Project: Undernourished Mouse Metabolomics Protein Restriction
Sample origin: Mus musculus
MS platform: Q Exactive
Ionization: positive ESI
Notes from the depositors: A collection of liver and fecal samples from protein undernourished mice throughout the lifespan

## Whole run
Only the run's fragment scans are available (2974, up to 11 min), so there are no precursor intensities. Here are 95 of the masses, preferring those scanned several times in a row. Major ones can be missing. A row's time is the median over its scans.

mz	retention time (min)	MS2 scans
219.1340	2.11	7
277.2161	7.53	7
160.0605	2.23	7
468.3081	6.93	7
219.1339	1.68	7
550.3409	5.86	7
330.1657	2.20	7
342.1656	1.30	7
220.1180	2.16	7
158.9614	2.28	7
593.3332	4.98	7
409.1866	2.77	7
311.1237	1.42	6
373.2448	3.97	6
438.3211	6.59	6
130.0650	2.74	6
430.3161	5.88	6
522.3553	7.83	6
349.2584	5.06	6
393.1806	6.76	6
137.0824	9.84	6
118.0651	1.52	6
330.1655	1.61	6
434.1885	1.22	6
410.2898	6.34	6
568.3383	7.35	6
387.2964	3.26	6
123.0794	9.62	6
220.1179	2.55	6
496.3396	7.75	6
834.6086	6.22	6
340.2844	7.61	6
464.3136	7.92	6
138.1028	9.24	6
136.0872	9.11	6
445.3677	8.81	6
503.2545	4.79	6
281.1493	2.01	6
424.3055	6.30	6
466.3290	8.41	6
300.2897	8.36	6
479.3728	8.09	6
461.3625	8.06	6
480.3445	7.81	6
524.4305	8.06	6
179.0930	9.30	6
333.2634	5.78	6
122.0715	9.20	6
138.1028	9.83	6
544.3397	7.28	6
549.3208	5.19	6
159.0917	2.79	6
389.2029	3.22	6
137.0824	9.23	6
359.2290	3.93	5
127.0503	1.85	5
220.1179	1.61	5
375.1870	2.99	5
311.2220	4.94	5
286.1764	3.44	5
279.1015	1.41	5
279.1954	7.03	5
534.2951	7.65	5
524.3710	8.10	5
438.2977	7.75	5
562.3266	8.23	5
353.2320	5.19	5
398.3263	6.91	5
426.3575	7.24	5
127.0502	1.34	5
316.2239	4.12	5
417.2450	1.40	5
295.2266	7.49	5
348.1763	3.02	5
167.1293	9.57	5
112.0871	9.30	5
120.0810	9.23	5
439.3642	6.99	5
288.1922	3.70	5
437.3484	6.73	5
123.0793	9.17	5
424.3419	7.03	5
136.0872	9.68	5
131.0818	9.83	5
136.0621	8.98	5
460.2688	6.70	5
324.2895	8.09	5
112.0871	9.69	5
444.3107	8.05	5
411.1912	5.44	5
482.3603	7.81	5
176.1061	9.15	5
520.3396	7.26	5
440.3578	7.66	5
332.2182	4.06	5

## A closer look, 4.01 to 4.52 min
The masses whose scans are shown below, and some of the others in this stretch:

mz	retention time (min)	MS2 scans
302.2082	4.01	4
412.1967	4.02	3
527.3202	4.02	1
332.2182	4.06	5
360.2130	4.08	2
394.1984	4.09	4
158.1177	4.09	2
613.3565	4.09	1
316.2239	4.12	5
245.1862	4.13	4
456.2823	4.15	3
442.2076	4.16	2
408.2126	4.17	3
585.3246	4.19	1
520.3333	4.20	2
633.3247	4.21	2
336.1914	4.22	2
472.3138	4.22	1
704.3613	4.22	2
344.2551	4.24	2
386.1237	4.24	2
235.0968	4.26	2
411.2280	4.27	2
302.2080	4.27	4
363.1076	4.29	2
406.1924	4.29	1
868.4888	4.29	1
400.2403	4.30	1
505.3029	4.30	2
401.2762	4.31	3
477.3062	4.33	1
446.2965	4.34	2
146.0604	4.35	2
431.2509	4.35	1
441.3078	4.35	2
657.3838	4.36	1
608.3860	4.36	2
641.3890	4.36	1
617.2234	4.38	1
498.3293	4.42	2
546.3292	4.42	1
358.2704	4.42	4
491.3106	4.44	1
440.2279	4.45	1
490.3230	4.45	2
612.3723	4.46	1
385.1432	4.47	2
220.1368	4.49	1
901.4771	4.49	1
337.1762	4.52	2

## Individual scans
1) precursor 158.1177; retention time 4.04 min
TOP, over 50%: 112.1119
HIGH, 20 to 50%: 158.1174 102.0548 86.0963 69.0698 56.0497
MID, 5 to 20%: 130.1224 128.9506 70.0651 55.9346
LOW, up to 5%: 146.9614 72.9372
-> Likely formula C8H15NO2 ([M+H]+, ion C8H16NO2+). Confidence 0.85.
Annotated peaks:
158.1174 C8H16NO2+ precursor
130.1224 C7H16NO+ loss of CO
112.1119 C7H14N+ loss of CH2O2
102.0548 C4H8NO2+ loss of C4H8
86.0963 C5H12N+ loss of C3H4O2
70.0651 C4H8N+ loss of C4H8O2
69.0698 C5H9+ loss of C3H7NO2
56.0497 C3H6N+
Ranked candidates for C8H15NO2 [M+H]+:
0.13 2-(ethenylamino)-4-methylpentanoic acid, C=CNC(CC(C)C)C(=O)O
0.04 2-methyl-4-(2-methylpropyl)-1,3-oxazolidin-5-one, CC(C)CC1NC(C)OC1=O
0.83 not listed

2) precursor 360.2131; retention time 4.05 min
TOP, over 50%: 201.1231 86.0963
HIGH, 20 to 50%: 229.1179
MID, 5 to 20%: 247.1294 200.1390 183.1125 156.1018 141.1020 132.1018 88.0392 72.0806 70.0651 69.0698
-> Likely formula C16H29N3O6 ([M+H]+, ion C16H30N3O6+). Confidence 0.97.
Annotated peaks:
247.1294 C10H19N2O5+
229.1179 C10H17N2O4+
201.1231 C9H17N2O3+
200.1390 C9H18N3O2+
183.1125 C9H15N2O2+
156.1018 C8H14NO2+
141.1020 C7H13N2O+
132.1018 C6H14NO2+
88.0392 C3H6NO2+
86.0963 C5H12N+
72.0806 C4H10N+
70.0651 C4H8N+
69.0698 C5H9+
Ranked candidates for C16H29N3O6 [M+H]+:
0.13 Ile-Asp-Ile, CCC(C)C(N)C(=O)NC(CC(=O)O)C(=O)NC(C(=O)O)C(C)CC
0.08 Leu-Asp-Ile, CCC(C)C(NC(=O)C(CC(=O)O)NC(=O)C(N)CC(C)C)C(=O)O
0.06 Ile-Asp-Leu, CCC(C)C(N)C(=O)NC(CC(=O)O)C(=O)NC(CC(C)C)C(=O)O
0.06 Leu-Asp-Leu, CC(C)CC(N)C(=O)NC(CC(=O)O)C(=O)NC(CC(C)C)C(=O)O
0.67 not listed

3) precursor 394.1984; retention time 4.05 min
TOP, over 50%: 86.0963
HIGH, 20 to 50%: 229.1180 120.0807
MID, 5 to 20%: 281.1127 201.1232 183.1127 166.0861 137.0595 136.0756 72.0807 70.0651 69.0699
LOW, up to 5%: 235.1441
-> Likely formula C19H27N3O6 ([M+H]+, ion C19H28N3O6+). Confidence 0.98.
Annotated peaks:
281.1127 C13H17N2O5+
235.1441 C13H19N2O2+
229.1180 C10H17N2O4+
201.1232 C9H17N2O3+
183.1127 C9H15N2O2+
166.0861 C9H12NO2+
137.0595 C8H9O2+
136.0756 C8H10NO+
120.0807 C8H10N+
86.0963 C5H12N+
72.0807 C4H10N+
70.0651 C4H8N+
69.0699 C5H9+

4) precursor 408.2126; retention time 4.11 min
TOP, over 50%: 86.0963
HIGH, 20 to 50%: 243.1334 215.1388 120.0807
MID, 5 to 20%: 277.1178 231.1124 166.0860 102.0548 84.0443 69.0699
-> [M+H]+ of C20H29N3O6; a weak lead is Ile-Glu-Phe, CCC(C)C(N)C(=O)NC(CCC(=O)O)C(=O)NC(Cc1ccccc1)C(=O)O or something close to it. Confidence 0.53.
Annotated peaks:
277.1178 C14H17N2O4+
243.1334 C11H19N2O4+
231.1124 C13H15N2O2+
215.1388 C10H19N2O3+
166.0860 C9H12NO2+
120.0807 C8H10N+
102.0548 C4H8NO2+
86.0963 C5H12N+
84.0443 C4H6NO+
69.0699 C5H9+
Ranked candidates for C20H29N3O6 [M+H]+:
0.34 Ile-Glu-Phe, CCC(C)C(N)C(=O)NC(CCC(=O)O)C(=O)NC(Cc1ccccc1)C(=O)O
0.09 Leu-Glu-Phe, CC(C)CC(N)C(=O)NC(CCC(=O)O)C(=O)NC(Cc1ccccc1)C(=O)O
0.04 Glu-Ile-Phe, CCC(C)C(NC(=O)C(N)CCC(=O)O)C(=O)NC(Cc1ccccc1)C(=O)O
0.53 not listed

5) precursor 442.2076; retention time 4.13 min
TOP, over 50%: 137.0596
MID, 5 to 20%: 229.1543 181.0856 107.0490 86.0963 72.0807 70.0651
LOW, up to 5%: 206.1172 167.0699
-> Likely formula C21H28O9 ([M+NH4]+, ion C21H32NO9+). Confidence 0.78.
Annotated peaks:
206.1172 C12H16NO2+
181.0856 C10H13O3+
167.0699 C9H11O3+
137.0596 C8H9O2+
107.0490 C7H7O+

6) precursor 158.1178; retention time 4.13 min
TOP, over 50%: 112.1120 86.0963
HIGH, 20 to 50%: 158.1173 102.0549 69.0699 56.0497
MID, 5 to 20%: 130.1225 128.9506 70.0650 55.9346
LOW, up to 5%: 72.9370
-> Likely formula C8H15NO2 ([M+H]+, ion C8H16NO2+). Confidence 0.86.
Annotated peaks:
158.1173 C8H16NO2+ precursor
130.1225 C7H16NO+ loss of CO
112.1120 C7H14N+ loss of CH2O2
102.0549 C4H8NO2+ loss of C4H8
86.0963 C5H12N+ loss of C3H4O2
70.0650 C4H8N+ loss of C4H8O2
69.0699 C5H9+ loss of C3H7NO2
56.0497 C3H6N+
Ranked candidates for C8H15NO2 [M+H]+:
0.13 2-(ethenylamino)-4-methylpentanoic acid, C=CNC(CC(C)C)C(=O)O
0.04 2-methyl-4-(2-methylpropyl)-1,3-oxazolidin-5-one, CC(C)CC1NC(C)OC1=O
0.83 not listed

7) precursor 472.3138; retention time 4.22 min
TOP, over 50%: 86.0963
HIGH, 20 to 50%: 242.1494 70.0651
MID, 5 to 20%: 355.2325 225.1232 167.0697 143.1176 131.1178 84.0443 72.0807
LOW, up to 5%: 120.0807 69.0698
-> Likely formula C22H41N5O6 ([M+H]+, ion C22H42N5O6+). Confidence 0.84.
Annotated peaks:
355.2325 C17H31N4O4+
242.1494 C11H20N3O3+
225.1232 C11H17N2O3+
167.0697 C9H11O3+
143.1176 C7H15N2O+
131.1178 C6H15N2O+
120.0807 C8H10N+
86.0963 C5H12N+
84.0443 C4H6NO+
72.0807 C4H10N+
70.0651 C4H8N+
69.0698 C5H9+

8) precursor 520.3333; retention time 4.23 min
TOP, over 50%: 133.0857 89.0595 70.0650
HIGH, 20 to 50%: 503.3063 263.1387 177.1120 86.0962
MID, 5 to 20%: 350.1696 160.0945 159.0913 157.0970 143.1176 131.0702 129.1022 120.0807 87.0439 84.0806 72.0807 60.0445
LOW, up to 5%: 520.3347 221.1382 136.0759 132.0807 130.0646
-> Ion formula probably C22H50NO12+. Confidence 0.82. Class: Organooxygen compounds. A better scan would help confirm this.
Annotated peaks:
520.3347 C22H50NO12+ precursor
503.3063 C22H47O12+ loss of NH3
221.1382 C10H21O5+
177.1120 C8H17O4+
133.0857 C6H13O3+
131.0702 C6H11O3+
89.0595 C4H9O2+
87.0439 C4H7O2+

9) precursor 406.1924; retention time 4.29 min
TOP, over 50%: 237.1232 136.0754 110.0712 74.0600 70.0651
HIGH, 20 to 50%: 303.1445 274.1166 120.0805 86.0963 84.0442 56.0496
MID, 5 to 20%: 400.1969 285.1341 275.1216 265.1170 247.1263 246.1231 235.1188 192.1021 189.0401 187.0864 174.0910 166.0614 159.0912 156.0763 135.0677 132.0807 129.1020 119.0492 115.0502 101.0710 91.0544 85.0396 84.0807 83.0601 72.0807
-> Fragments with one fitting formula: 159.0912 C10H11N2+, 156.0763 C6H10N3O2+, 136.0754 C8H10NO+, 132.0807 C9H10N+, 129.1020 C6H13N2O+, 120.0805 C8H10N+, 115.0502 C4H7N2O2+, 110.0712 C5H8N3+, 101.0710 C4H9N2O+, 91.0544 C7H7+, 86.0963 C5H12N+, 85.0396 C3H5N2O+, 84.0807 C5H10N+, 84.0442 C4H6NO+, 83.0601 C4H7N2+, 74.0600 C3H8NO+, 72.0807 C4H10N+, 70.0651 C4H8N+, 56.0496 C3H6N+. Commonly read as 136.0754 (tyrosine immonium), 120.0805 (phenylalanine immonium), 110.0712 (histidine immonium), though other structures fit.

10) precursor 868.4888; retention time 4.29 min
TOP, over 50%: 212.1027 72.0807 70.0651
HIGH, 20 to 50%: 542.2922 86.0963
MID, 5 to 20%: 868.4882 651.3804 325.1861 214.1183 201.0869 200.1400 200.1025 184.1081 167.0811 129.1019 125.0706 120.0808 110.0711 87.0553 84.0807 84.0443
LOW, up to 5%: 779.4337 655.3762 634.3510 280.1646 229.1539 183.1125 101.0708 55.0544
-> Fragments with one fitting formula: 167.0811 C8H11N2O2+, 129.1019 C6H13N2O+, 125.0706 C6H9N2O+, 120.0808 C8H10N+, 110.0711 C5H8N3+, 87.0553 C3H7N2O+, 86.0963 C5H12N+, 84.0807 C5H10N+, 84.0443 C4H6NO+, 72.0807 C4H10N+, 70.0651 C4H8N+. Commonly read as 86.0963 (leucine or isoleucine immonium), 70.0651 (proline immonium), though other structures fit.

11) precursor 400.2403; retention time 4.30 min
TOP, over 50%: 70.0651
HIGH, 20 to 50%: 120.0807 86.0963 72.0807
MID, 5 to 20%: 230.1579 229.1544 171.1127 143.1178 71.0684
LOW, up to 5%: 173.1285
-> Fragments with one fitting formula: 171.1127 C8H15N2O2+, 143.1178 C7H15N2O+, 120.0807 C8H10N+, 86.0963 C5H12N+, 72.0807 C4H10N+, 70.0651 C4H8N+. Commonly read as 120.0807 (phenylalanine immonium), 86.0963 (leucine or isoleucine immonium), 70.0651 (proline immonium), though other structures fit.

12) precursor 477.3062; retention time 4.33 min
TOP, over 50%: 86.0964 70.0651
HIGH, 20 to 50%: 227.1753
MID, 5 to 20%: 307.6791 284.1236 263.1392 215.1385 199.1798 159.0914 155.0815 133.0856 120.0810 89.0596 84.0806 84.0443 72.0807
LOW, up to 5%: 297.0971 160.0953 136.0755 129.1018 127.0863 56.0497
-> Fragments with one fitting formula: 159.0914 C10H11N2+, 155.0815 C7H11N2O2+, 133.0856 C6H13O3+, 120.0810 C8H10N+, 89.0596 C4H9O2+, 86.0964 C5H12N+, 84.0806 C5H10N+, 84.0443 C4H6NO+, 72.0807 C4H10N+, 70.0651 C4H8N+. Commonly read as 86.0964 (leucine or isoleucine immonium), 70.0651 (proline immonium), though other structures fit.

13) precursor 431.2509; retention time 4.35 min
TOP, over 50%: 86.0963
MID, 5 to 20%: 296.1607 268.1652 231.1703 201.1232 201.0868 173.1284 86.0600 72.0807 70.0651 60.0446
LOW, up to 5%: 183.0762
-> Ion formula probably C19H35N4O7+. Confidence 0.55.
Annotated peaks:
296.1607 C14H22N3O4+
268.1652 C13H22N3O3+
231.1703 C11H23N2O3+
201.1232 C9H17N2O3+
201.0868 C8H13N2O4+
183.0762 C8H11N2O3+
173.1284 C8H17N2O2+
86.0963 C5H12N+
86.0600 C4H8NO+
72.0807 C4H10N+
70.0651 C4H8N+
60.0446 C2H6NO+

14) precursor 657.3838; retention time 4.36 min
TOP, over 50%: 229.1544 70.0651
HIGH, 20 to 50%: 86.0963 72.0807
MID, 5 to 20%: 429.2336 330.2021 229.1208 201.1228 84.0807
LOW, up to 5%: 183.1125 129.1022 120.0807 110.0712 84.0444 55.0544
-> Fragments with one fitting formula: 86.0963 C5H12N+, 84.0807 C5H10N+, 72.0807 C4H10N+, 70.0651 C4H8N+. Commonly read as 86.0963 (leucine or isoleucine immonium), 70.0651 (proline immonium), though other structures fit.

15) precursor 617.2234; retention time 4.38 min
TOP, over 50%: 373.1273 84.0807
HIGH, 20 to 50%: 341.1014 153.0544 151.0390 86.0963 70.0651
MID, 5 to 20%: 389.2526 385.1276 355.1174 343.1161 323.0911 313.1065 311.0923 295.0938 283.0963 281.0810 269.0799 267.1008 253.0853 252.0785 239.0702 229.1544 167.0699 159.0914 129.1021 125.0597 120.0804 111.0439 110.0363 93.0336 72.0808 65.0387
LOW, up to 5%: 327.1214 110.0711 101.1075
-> Fragments with one fitting formula: 159.0914 C10H11N2+, 153.0544 C8H9O3+, 129.1021 C6H13N2O+, 125.0597 C7H9O2+, 120.0804 C8H10N+, 111.0439 C6H7O2+, 93.0336 C6H5O+, 86.0963 C5H12N+, 84.0807 C5H10N+, 72.0808 C4H10N+, 70.0651 C4H8N+, 65.0387 C5H5+. Commonly read as 86.0963 (leucine or isoleucine immonium), 84.0807 (lysine or pipecolate immonium), 70.0651 (proline immonium), though other structures fit.

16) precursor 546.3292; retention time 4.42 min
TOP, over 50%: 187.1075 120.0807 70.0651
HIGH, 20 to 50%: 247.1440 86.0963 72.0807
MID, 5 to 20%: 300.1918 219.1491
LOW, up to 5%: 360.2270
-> Likely formula C28H43N5O6 ([M+H]+, ion C28H44N5O6+). Confidence 0.89. Class: Polypeptides.
Annotated peaks:
360.2270 C20H30N3O3+
300.1918 C14H26N3O4+
247.1440 C14H19N2O2+
219.1491 C13H19N2O+
187.1075 C8H15N2O3+
120.0807 C8H10N+
86.0963 C5H12N+
72.0807 C4H10N+
70.0651 C4H8N+

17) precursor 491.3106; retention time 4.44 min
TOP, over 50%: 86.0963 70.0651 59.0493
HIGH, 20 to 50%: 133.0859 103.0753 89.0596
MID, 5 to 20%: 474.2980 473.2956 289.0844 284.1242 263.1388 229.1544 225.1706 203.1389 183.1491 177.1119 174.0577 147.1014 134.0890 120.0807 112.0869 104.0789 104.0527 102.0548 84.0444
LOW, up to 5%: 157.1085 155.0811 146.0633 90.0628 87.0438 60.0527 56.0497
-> Fragments with one fitting formula: 147.1014 C7H15O3+, 133.0859 C6H13O3+, 120.0807 C8H10N+, 112.0869 C5H10N3+, 103.0753 C5H11O2+, 102.0548 C4H8NO2+, 89.0596 C4H9O2+, 86.0963 C5H12N+, 84.0444 C4H6NO+, 70.0651 C4H8N+, 59.0493 C3H7O+. Commonly read as 133.0859 (polyethylene glycol unit), 89.0596 (polyethylene glycol unit), 86.0963 (leucine or isoleucine immonium), though other structures fit. Tentative formulas, best first: C27H43N2O6+, score 0.22.

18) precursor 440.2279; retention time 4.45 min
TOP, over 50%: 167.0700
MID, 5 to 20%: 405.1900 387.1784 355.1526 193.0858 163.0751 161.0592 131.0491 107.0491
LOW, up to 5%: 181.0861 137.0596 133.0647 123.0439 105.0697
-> [M+NH4]+ of C22H30O8; best candidate, uncertain: 5,5'-Dimethoxysecoisolariciresinol, COc1cc(CC(CO)C(CO)Cc2cc(OC)c(O)c(OC)c2)cc(OC)c1O. Confidence 0.53. Class: Dibenzylbutane lignans.
Annotated peaks:
405.1900 C22H29O7+ loss of H2O + NH3
387.1784 C22H27O6+ loss of 2 H2O + NH3
355.1526 C21H23O5+
193.0858 C11H13O3+
181.0861 C10H13O3+
167.0700 C9H11O3+
163.0751 C10H11O2+
161.0592 C10H9O2+
137.0596 C8H9O2+
133.0647 C9H9O+
131.0491 C9H7O+
123.0439 C7H7O2+
107.0491 C7H7O+
105.0697 C8H9+
Ranked candidates for C22H30O8 [M+NH4]+:
0.53 5,5'-Dimethoxysecoisolariciresinol, COc1cc(CC(CO)C(CO)Cc2cc(OC)c(O)c(OC)c2)cc(OC)c1O
0.47 not listed

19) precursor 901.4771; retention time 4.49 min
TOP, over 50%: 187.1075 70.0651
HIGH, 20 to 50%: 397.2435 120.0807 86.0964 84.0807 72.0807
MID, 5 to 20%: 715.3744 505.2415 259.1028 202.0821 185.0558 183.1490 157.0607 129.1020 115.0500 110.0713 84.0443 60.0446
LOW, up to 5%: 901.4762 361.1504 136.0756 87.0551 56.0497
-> Fragments with one fitting formula: 157.0607 C6H9N2O3+, 129.1020 C6H13N2O+, 120.0807 C8H10N+, 115.0500 C4H7N2O2+, 110.0713 C5H8N3+, 86.0964 C5H12N+, 84.0807 C5H10N+, 84.0443 C4H6NO+, 72.0807 C4H10N+, 70.0651 C4H8N+, 60.0446 C2H6NO+. Commonly read as 120.0807 (phenylalanine immonium), 86.0964 (leucine or isoleucine immonium), 84.0807 (lysine or pipecolate immonium), though other structures fit.

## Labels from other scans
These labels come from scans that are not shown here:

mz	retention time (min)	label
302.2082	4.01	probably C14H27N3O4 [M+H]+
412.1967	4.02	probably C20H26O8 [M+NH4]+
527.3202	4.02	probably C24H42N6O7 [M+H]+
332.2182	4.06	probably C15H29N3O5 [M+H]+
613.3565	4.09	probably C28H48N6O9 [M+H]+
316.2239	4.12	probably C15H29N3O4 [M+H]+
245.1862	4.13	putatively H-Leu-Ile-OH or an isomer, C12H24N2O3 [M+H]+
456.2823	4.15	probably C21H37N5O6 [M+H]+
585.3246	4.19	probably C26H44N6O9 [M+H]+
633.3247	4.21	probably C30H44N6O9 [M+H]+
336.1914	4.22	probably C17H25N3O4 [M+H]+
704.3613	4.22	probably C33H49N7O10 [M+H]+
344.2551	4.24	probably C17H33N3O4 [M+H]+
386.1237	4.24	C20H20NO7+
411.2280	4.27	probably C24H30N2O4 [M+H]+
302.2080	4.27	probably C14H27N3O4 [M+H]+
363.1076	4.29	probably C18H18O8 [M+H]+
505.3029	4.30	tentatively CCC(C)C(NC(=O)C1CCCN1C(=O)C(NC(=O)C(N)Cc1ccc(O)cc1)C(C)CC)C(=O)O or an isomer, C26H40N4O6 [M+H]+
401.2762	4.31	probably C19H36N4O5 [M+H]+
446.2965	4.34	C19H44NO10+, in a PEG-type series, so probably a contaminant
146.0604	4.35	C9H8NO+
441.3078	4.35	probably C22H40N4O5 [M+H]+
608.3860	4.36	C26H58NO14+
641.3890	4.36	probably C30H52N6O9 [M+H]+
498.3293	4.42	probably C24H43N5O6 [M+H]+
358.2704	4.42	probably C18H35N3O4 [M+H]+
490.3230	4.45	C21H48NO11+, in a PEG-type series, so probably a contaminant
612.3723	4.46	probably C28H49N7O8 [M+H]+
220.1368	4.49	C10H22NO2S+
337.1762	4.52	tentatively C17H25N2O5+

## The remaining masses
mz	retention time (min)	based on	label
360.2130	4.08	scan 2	probably C16H29N3O6 [M+H]+
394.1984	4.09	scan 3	probably C19H27N3O6 [M+H]+
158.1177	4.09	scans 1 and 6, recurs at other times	probably C8H15NO2 [M+H]+ (perhaps background, or a peak's tail)
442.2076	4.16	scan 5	probably C21H28O9 [M+NH4]+
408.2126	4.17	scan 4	tentatively Ile-Glu-Phe or an isomer, C20H29N3O6 [M+H]+
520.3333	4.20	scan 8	tentatively C22H50NO12+
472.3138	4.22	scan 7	probably C22H41N5O6 [M+H]+
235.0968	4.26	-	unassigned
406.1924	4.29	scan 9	unassigned
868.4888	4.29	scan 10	unassigned
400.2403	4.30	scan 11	unassigned
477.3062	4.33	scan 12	unassigned
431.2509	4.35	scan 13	tentatively C19H35N4O7+
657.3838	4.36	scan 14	unassigned
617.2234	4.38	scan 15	unassigned
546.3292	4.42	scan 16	probably C28H43N5O6 [M+H]+
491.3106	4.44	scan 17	unassigned
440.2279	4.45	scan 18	tentatively 5,5'-Dimethoxysecoisolariciresinol, C22H30O8 [M+NH4]+
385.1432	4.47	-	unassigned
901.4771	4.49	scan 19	unassigned